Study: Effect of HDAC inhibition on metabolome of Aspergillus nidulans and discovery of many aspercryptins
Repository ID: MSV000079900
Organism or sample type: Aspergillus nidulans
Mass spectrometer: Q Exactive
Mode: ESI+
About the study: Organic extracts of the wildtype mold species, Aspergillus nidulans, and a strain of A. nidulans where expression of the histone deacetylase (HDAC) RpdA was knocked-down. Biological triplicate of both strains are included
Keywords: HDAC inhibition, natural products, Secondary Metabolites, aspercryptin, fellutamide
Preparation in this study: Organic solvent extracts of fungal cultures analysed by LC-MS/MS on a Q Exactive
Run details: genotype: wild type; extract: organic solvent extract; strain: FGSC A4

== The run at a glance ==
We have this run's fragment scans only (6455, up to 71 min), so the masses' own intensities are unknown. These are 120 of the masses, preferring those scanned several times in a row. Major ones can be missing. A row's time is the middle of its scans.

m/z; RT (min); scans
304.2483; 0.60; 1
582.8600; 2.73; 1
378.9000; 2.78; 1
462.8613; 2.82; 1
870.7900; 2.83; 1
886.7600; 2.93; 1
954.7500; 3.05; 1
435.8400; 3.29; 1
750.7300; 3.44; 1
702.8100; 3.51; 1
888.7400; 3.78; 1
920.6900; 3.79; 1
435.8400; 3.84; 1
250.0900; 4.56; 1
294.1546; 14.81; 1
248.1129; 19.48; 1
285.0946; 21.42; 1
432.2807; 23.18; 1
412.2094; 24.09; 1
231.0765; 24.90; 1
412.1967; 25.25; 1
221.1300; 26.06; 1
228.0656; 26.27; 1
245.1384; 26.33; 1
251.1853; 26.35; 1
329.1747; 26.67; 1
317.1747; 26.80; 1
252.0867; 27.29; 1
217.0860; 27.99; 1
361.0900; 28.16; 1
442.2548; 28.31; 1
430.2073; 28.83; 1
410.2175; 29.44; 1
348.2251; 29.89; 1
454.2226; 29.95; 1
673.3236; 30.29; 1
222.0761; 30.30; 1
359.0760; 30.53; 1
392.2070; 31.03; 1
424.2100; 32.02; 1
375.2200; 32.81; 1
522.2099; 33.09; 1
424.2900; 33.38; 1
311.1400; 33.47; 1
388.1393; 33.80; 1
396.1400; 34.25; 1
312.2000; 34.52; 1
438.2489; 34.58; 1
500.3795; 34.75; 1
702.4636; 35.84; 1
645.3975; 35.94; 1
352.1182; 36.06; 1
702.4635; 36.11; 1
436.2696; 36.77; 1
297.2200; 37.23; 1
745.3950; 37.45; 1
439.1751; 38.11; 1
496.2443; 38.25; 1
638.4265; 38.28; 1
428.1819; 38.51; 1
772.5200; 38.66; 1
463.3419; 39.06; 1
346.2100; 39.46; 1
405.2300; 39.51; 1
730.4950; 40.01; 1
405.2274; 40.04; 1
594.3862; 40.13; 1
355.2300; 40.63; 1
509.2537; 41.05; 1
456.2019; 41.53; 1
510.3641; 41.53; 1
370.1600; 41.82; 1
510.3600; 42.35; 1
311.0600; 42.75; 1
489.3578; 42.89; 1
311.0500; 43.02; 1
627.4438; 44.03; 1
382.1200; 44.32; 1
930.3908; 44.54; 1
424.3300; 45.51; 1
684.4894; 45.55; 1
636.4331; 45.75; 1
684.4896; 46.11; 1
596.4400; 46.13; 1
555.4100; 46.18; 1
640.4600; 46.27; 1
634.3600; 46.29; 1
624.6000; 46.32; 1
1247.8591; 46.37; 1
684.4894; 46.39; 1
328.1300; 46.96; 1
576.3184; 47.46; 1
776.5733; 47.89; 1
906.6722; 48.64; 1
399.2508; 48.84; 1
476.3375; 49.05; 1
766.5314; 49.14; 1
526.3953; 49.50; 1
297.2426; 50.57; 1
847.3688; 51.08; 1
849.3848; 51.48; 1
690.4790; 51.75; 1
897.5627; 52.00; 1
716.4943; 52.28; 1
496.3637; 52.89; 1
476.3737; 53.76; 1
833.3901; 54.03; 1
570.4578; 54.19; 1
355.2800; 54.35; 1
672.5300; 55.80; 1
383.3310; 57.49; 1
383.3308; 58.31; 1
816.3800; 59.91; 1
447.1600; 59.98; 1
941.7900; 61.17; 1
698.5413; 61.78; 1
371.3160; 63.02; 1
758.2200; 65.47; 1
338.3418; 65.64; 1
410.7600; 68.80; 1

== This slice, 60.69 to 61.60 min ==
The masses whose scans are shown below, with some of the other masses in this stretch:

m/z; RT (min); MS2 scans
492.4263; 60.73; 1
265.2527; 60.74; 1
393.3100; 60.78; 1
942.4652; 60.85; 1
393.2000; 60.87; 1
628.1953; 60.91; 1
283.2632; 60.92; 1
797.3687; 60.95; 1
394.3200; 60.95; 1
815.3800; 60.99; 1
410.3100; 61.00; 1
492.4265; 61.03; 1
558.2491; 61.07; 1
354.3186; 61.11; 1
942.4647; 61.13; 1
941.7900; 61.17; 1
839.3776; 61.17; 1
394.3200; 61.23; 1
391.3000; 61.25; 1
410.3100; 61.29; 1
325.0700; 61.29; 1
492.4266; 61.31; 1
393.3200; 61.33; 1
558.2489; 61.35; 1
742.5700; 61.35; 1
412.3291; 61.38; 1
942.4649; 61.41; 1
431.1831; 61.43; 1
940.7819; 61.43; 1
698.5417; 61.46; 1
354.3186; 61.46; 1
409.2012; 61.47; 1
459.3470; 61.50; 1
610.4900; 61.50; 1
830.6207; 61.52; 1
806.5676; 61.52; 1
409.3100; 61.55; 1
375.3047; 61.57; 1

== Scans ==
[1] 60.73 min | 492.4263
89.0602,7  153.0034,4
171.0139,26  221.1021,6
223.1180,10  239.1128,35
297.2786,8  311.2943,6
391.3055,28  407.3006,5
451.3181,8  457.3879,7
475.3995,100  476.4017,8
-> Precursor loses NH3 to 475.3995. By mass alone: 89.0602 C4H9O2+.

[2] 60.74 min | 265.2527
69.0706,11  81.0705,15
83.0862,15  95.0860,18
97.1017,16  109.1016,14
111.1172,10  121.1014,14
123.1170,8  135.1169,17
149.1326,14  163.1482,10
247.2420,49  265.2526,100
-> Ion formula C18H33O+; adduct and structure open. Estimated probability 1.00. Likely class: Fatty Acyls.
Peak assignments: 265.2526 C18H33O+ (precursor); 247.2420 C18H31+ (H2O lost); 163.1482 C12H19+; 149.1326 C11H17+; 135.1169 C10H15+; 123.1170 C9H15+; 121.1014 C9H13+; 111.1172 C8H15+; 109.1016 C8H13+; 97.1017 C7H13+; 95.0860 C7H11+; 83.0862 C6H11+; 81.0705 C6H9+; 69.0706 C5H9+

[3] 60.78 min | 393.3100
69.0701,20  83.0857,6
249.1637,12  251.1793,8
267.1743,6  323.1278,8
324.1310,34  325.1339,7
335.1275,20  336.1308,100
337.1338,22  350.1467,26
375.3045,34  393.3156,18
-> By mass alone: 83.0857 C6H11+, 69.0701 C5H9+.

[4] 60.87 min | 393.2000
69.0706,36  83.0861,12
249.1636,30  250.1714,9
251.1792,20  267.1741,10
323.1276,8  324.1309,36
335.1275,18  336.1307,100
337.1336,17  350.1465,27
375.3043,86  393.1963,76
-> By mass alone: 83.0861 C6H11+, 69.0706 C5H9+.

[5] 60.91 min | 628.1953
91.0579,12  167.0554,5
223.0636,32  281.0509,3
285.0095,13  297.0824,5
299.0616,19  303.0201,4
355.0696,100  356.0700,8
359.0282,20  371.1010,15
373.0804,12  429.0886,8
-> Likely siloxane background ion. Estimated probability 0.95.

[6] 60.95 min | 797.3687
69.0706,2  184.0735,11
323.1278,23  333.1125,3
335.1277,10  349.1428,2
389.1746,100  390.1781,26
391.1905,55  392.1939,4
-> Tentative composition C50H53O9+. Estimated probability 0.76. Likely class: 2-arylbenzofuran flavonoids.
Peak assignments: 391.1905 C25H27O4+; 389.1746 C25H25O4+; 335.1277 C21H19O4+; 323.1278 C20H19O4+

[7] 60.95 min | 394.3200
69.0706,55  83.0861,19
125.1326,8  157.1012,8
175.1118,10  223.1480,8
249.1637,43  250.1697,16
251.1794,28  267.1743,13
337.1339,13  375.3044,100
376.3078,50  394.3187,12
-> Tentative composition C28H41O+. The selected precursor is its M+1 isotope peak. Estimated probability 0.90.

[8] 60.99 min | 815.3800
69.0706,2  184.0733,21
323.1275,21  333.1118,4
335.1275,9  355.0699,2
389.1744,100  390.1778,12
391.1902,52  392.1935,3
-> Tentative composition C50H55O10+. This ion alone may not settle the call. Estimated probability 0.60.
Peak assignments: 391.1902 C25H27O4+; 389.1744 C25H25O4+; 335.1275 C21H19O4+; 333.1118 C21H17O4+; 323.1275 C20H19O4+

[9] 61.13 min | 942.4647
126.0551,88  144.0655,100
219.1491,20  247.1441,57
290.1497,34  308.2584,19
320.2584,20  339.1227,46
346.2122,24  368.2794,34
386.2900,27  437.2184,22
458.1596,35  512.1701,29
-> By mass alone: 144.0655 C6H10NO3+.

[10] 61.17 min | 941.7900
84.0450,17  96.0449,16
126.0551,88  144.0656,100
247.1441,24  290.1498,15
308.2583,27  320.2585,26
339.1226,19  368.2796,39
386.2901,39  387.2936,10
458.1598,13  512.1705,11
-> By mass alone: 144.0656 C6H10NO3+, 96.0449 C5H6NO+, 84.0450 C4H6NO+.

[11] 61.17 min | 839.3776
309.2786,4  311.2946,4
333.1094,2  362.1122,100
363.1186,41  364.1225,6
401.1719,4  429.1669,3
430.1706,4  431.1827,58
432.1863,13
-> Tentative composition C50H56NaO10+. Estimated probability 0.68.
Peak assignments: 401.1719 C24H26NaO4+; 363.1186 C29H15+; 362.1122 C20H19NaO5+•; 311.2946 C20H39O2+

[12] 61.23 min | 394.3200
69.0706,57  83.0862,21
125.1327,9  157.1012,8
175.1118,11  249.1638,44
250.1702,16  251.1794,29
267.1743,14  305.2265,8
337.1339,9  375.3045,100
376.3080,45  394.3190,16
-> By mass alone: 157.1012 C12H13+, 125.1327 C9H17+, 83.0862 C6H11+, 69.0706 C5H9+.

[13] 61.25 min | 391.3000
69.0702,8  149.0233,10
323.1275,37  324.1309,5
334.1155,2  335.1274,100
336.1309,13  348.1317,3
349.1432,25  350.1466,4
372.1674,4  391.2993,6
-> Tentative composition C28H39O+. This ion alone may not settle the call.

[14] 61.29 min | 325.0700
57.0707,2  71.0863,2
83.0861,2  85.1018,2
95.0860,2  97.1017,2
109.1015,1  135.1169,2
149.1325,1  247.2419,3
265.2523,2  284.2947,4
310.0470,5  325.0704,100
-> By mass alone: 109.1015 C8H13+, 97.1017 C7H13+, 95.0860 C7H11+, 85.1018 C6H13+, 83.0861 C6H11+, 71.0863 C5H11+, 57.0707 C4H9+.

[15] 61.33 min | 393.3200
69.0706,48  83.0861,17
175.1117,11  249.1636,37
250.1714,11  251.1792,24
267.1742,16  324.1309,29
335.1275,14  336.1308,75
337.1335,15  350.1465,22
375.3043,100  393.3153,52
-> By mass alone: 83.0861 C6H11+, 69.0706 C5H9+.

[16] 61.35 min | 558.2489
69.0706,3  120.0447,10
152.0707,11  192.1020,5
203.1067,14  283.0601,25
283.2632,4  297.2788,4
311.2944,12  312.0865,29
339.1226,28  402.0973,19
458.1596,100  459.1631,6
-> Formula candidates: C26H41NO10P+ 0.10.

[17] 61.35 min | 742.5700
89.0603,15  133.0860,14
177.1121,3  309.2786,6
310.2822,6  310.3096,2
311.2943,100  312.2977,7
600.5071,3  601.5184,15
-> [M+NH4]+ of C38H76O12; a weak lead is CCCCCCCCCCCCCCCCCC(=O)OCCOCCOCCOCCOCCOCCOCCOCCOCCOCCO or something close to it. Estimated probability 0.66. Likely class: Fatty Acyls.
Peak assignments: 311.2943 C20H39O2+; 309.2786 C20H37O2+; 133.0860 C6H13O3+; 89.0603 C4H9O2+

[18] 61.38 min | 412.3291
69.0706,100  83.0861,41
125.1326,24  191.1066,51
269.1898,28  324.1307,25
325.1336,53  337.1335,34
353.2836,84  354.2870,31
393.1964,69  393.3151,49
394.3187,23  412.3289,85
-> By mass alone: 125.1326 C9H17+, 83.0861 C6H11+, 69.0706 C5H9+.

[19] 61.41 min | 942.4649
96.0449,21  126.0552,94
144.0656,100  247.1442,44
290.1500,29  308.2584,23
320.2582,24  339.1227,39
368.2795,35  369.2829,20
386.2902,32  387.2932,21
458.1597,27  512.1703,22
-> By mass alone: 144.0656 C6H10NO3+, 96.0449 C5H6NO+.

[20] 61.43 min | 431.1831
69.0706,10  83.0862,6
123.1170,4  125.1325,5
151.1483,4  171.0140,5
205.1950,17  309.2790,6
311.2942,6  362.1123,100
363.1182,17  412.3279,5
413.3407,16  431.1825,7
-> Likely formula C25H28O5 ([M+Na]+, ion C25H28NaO5+). Estimated probability 0.91.
Ranked candidates for C25H28O5 [M+Na]+: Emericellin, CC(C)=CCOc1c(C)cc2oc3c(CC=C(C)C)ccc(O)c3c(=O)c2c1CO 0.09; Tenellone D, CC(C)=CCOc1cc(C)cc(C(=O)c2c(CC=C(C)C)ccc(O)c2C=O)c1O 0.09; Tenellone M, CC(C)=CCOc1cc(C)c2c(c1O)C(=O)c1c(CC=C(C)C)ccc(O)c1CO2 0.07; Isoemericellin, CC(C)=CCOc1c(C)cc2oc3ccc(CC=C(C)C)c(O)c3c(=O)c2c1CO 0.07; CC(C)=CCC12CC=C(C)COc3cccc(CO)c3C(O)=C(C(=O)C=C1C)C2=O 0.03; not listed 0.65
Peak assignments: 431.1825 C25H28NaO5+ (precursor); 362.1123 C20H19NaO5+•; 151.1483 C11H19+; 125.1325 C9H17+; 123.1170 C9H15+; 83.0862 C6H11+; 69.0706 C5H9+

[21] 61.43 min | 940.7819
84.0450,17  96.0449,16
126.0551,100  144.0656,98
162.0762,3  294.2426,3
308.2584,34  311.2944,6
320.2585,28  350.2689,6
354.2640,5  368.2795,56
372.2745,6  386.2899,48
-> By mass alone: 144.0656 C6H10NO3+, 96.0449 C5H6NO+, 84.0450 C4H6NO+.

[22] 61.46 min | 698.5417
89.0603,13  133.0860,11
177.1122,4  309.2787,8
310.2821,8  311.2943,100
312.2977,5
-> [M+NH4]+ of C36H72O11; a weak lead is CCCCCCCCCCCCCCCCCC(=O)OCCOCCOCCOCCOCCOCCOCCOCCOCCO or something close to it. Estimated probability 0.59. Likely class: Fatty Acyls.
Peak assignments: 311.2943 C20H39O2+; 309.2787 C20H37O2+; 133.0860 C6H13O3+; 89.0603 C4H9O2+

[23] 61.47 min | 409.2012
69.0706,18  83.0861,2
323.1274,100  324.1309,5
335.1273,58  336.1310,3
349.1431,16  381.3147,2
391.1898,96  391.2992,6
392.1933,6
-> Ion formula C25H29O5+; adduct and structure open. Estimated probability 0.98.
Peak assignments: 391.1898 C25H27O4+ (H2O lost); 349.1431 C22H21O4+ (C3H8O lost); 335.1273 C21H19O4+ (C4H10O lost); 323.1274 C20H19O4+ (C5H10O lost); 69.0706 C5H9+

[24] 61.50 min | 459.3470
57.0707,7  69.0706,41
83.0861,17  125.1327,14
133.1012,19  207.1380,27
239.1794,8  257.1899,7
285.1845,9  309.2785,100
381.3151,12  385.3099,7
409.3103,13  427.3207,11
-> Ion formula C29H47O4+; adduct and structure open. Estimated probability 0.99.
Peak assignments: 427.3207 C28H43O3+ (CH4O lost); 409.3103 C28H41O2+; 385.3099 C26H41O2+ (C3H6O2 lost); 381.3151 C27H41O+ (C2H6O3 lost); 309.2785 C20H37O2+; 285.1845 C19H25O2+; 257.1899 C18H25O+; 239.1794 C18H23+; 207.1380 C13H19O2+; 133.1012 C10H13+; 125.1327 C9H17+; 83.0861 C6H11+; 69.0706 C5H9+; 57.0707 C4H9+

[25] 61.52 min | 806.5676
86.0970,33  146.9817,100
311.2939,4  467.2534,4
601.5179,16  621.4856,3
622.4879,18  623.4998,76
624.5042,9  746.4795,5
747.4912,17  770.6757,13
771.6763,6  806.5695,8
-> Tentative composition C44H82NNaO8P+. Estimated probability 0.63. Likely class: Glycerophospholipids.
Peak assignments: 806.5695 C44H82NNaO8P+ (precursor); 467.2534 C23H41NaO6P+; 311.2939 C20H39O2+; 146.9817 C2H5NaO4P+; 86.0970 C5H12N+

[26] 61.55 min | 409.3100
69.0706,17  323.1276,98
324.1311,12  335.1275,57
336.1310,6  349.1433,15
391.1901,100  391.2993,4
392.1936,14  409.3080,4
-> Tentative composition C28H41O2+. This ion alone may not settle the call. Much of the strong signal is not assigned to this ion.

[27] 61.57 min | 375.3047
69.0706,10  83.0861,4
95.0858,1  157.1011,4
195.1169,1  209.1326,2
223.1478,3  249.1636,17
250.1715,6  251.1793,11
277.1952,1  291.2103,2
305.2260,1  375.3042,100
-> Ion formula C28H39+; adduct and structure open. Estimated probability 1.00.
Peak assignments: 375.3042 C28H39+ (precursor); 305.2260 C23H29+ (C5H10 lost); 291.2103 C22H27+ (C6H12 lost); 277.1952 C21H25+ (C7H14 lost); 251.1793 C19H23+; 250.1715 C19H22+•; 249.1636 C19H21+; 223.1478 C17H19+; 209.1326 C16H17+; 195.1169 C15H15+; 157.1011 C12H13+; 95.0858 C7H11+; 83.0861 C6H11+; 69.0706 C5H9+

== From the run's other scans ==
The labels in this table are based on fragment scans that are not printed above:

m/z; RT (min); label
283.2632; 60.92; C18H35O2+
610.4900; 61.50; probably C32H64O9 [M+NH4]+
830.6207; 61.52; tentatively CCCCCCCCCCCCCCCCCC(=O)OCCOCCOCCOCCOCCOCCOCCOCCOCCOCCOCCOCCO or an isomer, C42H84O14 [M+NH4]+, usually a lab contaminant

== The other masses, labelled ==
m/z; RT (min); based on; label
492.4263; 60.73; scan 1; unknown
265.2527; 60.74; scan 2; C18H33O+
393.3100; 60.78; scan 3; unknown
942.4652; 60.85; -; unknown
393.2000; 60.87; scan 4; unknown
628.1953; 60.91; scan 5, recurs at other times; probably a siloxane background ion (perhaps background, or a peak's tail)
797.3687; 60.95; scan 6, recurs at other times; tentatively C50H53O9+ (perhaps background, or a peak's tail)
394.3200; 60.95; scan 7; perhaps an isotope peak of C28H41O+
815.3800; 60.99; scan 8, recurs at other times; tentatively C50H55O10+ (perhaps background, or a peak's tail)
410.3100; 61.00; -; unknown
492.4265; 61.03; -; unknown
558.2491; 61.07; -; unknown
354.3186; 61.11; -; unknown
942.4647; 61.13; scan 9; unknown
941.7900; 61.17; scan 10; unknown
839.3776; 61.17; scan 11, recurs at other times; tentatively C50H56NaO10+ (perhaps background, or a peak's tail)
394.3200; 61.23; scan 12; unknown
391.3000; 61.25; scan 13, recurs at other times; tentatively C28H39O+ (perhaps background, or a peak's tail)
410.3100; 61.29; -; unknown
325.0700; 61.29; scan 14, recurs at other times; unknown (perhaps background, or a peak's tail)
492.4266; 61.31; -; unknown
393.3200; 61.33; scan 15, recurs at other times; unknown (perhaps background, or a peak's tail)
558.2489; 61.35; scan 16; unknown
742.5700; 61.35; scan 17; tentatively CCCCCCCCCCCCCCCCCC(=O)OCCOCCOCCOCCOCCOCCOCCOCCOCCOCCO or an isomer, C38H76O12 [M+NH4]+, usually a lab contaminant
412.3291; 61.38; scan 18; unknown
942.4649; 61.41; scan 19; unknown
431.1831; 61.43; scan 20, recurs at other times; probably C25H28O5 [M+Na]+ (perhaps background, or a peak's tail)
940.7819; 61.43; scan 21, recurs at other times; unknown (perhaps background, or a peak's tail)
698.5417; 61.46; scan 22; tentatively CCCCCCCCCCCCCCCCCC(=O)OCCOCCOCCOCCOCCOCCOCCOCCOCCO or an isomer, C36H72O11 [M+NH4]+, usually a lab contaminant
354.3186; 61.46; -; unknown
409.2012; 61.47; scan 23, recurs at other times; C25H29O5+ (perhaps background, or a peak's tail)
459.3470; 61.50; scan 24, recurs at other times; C29H47O4+ (perhaps background, or a peak's tail)
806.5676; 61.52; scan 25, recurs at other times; tentatively C44H82NNaO8P+ (perhaps background, or a peak's tail)
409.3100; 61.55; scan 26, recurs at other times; tentatively C28H41O2+ (the spectrum may be mixed) (perhaps background, or a peak's tail)
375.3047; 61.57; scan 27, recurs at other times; C28H39+ (perhaps background, or a peak's tail)